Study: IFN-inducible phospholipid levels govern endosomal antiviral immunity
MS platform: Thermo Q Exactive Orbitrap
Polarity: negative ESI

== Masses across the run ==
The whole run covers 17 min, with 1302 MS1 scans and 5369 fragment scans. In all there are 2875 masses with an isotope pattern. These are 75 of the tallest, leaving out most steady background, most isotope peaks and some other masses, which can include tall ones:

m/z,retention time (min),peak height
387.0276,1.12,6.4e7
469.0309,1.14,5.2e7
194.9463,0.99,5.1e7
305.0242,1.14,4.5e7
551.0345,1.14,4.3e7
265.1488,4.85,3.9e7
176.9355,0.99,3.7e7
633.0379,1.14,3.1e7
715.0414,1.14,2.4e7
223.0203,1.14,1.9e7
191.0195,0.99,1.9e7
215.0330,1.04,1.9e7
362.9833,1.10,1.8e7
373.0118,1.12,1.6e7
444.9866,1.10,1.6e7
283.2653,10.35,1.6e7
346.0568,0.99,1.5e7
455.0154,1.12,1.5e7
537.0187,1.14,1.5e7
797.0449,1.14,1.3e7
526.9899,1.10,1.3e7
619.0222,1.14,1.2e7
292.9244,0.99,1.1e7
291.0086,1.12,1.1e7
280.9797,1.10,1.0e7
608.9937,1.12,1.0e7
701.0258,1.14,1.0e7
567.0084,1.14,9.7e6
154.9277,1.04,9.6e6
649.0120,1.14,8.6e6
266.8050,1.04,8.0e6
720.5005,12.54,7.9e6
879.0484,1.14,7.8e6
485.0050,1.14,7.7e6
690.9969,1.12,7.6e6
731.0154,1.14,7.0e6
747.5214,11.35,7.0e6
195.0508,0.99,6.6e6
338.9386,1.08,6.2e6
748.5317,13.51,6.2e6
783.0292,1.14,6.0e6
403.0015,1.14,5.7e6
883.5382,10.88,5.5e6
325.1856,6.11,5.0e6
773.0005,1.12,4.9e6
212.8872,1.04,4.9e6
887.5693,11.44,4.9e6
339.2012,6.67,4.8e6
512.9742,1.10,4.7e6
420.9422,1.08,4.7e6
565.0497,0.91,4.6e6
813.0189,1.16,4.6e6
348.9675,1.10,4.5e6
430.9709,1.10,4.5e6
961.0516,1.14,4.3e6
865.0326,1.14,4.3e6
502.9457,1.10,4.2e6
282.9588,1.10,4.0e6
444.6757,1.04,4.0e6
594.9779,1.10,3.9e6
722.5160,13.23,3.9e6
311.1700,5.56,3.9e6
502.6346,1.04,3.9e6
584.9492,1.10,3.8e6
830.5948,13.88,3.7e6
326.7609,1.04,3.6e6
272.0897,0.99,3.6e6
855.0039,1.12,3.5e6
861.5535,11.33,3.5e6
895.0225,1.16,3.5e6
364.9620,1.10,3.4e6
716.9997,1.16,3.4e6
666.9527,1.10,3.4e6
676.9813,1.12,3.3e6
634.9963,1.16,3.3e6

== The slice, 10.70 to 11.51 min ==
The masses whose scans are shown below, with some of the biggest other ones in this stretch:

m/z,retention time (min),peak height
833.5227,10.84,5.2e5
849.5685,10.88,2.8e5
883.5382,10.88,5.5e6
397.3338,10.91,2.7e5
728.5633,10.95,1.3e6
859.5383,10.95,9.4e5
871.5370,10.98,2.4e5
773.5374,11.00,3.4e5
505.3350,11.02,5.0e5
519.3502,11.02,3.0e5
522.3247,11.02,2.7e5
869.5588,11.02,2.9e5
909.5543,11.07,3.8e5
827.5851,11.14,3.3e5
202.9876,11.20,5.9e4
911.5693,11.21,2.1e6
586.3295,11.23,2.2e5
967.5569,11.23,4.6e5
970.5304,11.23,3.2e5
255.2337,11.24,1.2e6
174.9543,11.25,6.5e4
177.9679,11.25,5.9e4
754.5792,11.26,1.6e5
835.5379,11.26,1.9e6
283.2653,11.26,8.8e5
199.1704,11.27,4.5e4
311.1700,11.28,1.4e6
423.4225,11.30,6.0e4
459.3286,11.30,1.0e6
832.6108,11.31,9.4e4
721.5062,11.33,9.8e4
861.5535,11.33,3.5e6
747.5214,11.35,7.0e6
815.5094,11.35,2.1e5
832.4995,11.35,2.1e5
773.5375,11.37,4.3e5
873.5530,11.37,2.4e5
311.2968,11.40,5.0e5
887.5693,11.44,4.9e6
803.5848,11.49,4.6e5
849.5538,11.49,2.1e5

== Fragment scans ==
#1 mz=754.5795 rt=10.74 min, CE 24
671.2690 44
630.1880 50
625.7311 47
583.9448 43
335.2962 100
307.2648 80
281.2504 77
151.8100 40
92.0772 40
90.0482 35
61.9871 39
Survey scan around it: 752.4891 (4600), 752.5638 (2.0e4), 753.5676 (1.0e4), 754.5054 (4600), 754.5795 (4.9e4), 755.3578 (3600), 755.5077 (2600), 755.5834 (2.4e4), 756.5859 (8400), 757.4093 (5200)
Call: Ion formula C43H81NO7P-; adduct and structure open. This scan alone may not settle the call.

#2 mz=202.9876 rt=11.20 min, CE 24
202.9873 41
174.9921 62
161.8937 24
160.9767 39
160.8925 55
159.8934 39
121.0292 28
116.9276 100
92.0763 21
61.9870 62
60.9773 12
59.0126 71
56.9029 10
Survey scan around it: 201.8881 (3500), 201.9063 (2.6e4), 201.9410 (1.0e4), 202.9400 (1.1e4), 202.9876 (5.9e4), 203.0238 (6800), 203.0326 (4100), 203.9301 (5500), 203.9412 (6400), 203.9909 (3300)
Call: Likely inorganic or metal-containing ion. This scan alone may not settle the call.

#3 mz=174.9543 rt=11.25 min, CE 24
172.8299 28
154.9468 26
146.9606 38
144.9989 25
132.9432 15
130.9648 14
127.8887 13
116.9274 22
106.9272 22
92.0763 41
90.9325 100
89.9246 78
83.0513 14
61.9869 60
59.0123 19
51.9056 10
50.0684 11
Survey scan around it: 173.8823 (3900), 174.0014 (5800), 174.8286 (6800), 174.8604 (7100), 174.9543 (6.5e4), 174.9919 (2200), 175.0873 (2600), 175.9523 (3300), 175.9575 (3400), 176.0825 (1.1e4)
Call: Likely inorganic or metal-containing ion.

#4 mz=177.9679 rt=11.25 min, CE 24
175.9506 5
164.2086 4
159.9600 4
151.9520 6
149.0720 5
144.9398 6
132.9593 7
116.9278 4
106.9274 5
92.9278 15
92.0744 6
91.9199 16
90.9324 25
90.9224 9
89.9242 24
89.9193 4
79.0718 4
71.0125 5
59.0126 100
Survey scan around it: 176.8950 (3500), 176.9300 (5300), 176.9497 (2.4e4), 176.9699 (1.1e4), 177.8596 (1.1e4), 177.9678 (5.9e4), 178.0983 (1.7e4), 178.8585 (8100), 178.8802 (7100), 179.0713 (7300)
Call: Likely inorganic or metal-containing ion.

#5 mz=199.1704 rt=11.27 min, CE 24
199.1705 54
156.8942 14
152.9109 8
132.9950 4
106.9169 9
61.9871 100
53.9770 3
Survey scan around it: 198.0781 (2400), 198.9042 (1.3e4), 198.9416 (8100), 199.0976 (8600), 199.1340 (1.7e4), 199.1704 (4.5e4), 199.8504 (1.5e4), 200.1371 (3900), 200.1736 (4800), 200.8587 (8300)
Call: Likely inorganic or metal-containing ion. The spectrum may be mixed.

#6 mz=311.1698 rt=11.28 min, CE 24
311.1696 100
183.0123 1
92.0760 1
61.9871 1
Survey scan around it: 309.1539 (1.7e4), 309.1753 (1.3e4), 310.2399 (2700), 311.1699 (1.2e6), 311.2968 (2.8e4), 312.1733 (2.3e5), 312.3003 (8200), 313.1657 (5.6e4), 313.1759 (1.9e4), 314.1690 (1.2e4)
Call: Ion formula C17H27O3S-; adduct and structure open. This scan alone may not settle the call.

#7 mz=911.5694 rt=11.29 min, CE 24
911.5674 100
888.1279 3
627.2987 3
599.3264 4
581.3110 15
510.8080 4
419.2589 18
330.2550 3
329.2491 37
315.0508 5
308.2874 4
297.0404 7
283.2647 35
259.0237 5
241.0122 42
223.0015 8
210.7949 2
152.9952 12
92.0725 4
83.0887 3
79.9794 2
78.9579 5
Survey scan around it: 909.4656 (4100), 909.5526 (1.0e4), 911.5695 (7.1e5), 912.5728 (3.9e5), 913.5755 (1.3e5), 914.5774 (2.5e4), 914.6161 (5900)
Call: Fragments: 329.2491 C22H33O2-, 241.0122 C6H10O8P-. PI 18:0_22:5, C49H85O13P, [M-H]-; phosphatidylinositol by its class-specific fragments. Double-bond positions are not determined.

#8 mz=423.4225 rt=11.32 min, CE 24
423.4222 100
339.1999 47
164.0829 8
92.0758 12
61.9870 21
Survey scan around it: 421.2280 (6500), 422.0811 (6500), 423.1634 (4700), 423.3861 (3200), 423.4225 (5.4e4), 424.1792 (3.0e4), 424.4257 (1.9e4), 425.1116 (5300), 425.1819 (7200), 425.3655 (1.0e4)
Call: Ion formula probably C28H55O2-.

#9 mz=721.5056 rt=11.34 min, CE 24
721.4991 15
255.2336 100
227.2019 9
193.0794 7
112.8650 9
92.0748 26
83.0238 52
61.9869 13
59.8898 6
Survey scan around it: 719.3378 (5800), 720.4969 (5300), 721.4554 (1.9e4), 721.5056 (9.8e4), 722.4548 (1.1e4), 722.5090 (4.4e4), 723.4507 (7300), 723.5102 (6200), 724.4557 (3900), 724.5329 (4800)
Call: Fragments: 255.2336 C16H31O2-, 227.2019 C14H27O2-. Ion formula probably C38H74O10P-. Likely class: Glycerophospholipids.

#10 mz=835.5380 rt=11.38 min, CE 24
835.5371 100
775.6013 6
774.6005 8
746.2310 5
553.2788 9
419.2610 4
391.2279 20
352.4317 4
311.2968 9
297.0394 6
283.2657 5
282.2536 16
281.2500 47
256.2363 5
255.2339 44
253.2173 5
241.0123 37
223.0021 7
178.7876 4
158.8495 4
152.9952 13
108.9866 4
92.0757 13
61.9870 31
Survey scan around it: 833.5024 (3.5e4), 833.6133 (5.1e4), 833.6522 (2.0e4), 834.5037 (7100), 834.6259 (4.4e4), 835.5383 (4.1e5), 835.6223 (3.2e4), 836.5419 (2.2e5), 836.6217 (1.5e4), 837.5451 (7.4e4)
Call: [M-H]- of PI 16:0_18:1, C43H81O13P (rule-based lipid annotation).

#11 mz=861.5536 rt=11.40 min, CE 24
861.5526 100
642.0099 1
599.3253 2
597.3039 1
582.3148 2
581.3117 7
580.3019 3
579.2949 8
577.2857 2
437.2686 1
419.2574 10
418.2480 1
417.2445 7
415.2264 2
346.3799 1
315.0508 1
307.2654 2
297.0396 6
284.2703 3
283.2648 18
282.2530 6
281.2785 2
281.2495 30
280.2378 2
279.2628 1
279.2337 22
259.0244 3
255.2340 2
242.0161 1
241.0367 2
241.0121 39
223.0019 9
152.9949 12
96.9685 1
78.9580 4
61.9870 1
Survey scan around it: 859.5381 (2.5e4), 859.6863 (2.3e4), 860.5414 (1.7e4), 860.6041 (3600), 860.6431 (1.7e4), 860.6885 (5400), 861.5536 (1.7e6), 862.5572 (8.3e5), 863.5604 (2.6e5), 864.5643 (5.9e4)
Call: Assigned product ions: 281.2495 C18H33O2-, 279.2337 C18H31O2-, 241.0121 C6H10O8P-. PI 36:2, C45H83O13P, [M-H]-; phosphatidylinositol by its class-specific fragments. Only the total of carbons and double bonds is known.

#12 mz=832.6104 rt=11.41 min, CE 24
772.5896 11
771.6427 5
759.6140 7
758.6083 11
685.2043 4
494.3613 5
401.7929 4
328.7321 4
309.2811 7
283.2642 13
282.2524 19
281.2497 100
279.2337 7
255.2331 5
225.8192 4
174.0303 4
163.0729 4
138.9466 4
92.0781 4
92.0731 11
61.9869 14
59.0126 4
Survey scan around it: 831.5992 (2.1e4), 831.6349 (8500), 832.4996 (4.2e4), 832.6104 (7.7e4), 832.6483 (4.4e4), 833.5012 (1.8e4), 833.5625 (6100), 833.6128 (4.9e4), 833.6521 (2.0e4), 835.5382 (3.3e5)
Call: Ion formula C45H87NO10P-; adduct and structure open.

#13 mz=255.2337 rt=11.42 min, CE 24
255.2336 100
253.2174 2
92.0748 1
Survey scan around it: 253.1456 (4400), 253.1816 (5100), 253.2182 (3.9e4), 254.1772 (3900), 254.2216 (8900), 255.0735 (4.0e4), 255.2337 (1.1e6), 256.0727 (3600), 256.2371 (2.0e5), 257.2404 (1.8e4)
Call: Ion formula probably C16H31O2-. Possibly formed in the source.

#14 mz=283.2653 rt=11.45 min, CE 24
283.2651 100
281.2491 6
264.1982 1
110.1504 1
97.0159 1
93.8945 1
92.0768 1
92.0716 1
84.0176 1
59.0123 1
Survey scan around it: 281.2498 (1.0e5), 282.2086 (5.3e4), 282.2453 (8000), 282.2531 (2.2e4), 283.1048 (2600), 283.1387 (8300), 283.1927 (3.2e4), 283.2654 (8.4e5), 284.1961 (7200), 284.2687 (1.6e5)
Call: Ion formula C18H35O2-; adduct and structure open. This scan alone may not settle the call.

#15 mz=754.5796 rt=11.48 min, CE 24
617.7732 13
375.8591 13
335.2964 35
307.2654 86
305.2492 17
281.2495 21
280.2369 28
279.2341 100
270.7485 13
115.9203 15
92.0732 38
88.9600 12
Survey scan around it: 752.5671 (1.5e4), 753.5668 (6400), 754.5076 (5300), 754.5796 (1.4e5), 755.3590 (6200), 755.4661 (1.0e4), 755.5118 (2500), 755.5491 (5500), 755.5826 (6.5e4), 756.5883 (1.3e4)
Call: Ion formula probably C43H81NO7P-.

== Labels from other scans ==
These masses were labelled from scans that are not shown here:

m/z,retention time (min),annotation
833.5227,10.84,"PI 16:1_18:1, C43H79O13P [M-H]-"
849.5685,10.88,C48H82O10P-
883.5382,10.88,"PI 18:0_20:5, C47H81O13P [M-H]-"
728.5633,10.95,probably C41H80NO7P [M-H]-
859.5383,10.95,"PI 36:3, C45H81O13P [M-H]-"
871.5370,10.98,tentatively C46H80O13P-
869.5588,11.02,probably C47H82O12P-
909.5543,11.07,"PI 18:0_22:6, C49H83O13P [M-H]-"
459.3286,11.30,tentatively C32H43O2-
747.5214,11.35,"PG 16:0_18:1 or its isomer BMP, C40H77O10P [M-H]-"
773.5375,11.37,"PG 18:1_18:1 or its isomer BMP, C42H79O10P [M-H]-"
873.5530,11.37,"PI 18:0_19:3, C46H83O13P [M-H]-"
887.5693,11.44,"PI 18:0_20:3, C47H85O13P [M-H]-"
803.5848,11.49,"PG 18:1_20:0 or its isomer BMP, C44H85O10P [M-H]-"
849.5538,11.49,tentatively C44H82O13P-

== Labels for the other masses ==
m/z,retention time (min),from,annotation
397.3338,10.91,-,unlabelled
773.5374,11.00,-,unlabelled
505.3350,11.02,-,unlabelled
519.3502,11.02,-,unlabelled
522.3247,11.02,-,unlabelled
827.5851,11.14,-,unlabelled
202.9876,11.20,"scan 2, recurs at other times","probably an inorganic or metal-containing ion (perhaps background, or a peak's tail)"
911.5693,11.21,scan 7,"PI 18:0_22:5, C49H85O13P [M-H]-"
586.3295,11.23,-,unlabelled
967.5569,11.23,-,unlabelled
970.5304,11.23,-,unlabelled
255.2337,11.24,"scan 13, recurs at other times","tentatively C16H31O2- (perhaps background, or a peak's tail)"
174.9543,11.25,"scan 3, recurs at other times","probably an inorganic or metal-containing ion (perhaps background, or a peak's tail)"
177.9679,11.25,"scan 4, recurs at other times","probably an inorganic or metal-containing ion (perhaps background, or a peak's tail)"
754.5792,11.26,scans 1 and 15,probably C43H81NO7P-
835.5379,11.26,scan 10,"PI 16:0_18:1, C43H81O13P [M-H]-"
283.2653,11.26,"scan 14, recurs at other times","probably C18H35O2- (perhaps background, or a peak's tail)"
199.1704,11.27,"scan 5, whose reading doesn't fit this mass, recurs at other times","unlabelled (perhaps background, or a peak's tail)"
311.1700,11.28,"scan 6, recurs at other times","probably C17H27O3S- (perhaps background, or a peak's tail)"
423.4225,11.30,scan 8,tentatively C28H55O2-
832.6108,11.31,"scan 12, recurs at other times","C45H87NO10P- (perhaps background, or a peak's tail)"
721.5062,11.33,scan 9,tentatively C38H74O10P-
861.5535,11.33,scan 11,"PI 36:2, C45H83O13P [M-H]-"
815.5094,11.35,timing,probably [M-H+HCOONa]- of the molecule that gives 747.5214 (PG 16:0_18:1 or its isomer BMP)
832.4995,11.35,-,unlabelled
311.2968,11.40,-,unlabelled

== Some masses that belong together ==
- At 11.35 min, 2 masses probably come from one molecule, PG 16:0_18:1 or its isomer BMP (C40H77O10P): 747.5214 [M-H]- and 815.5094 [M-H+HCOONa]-.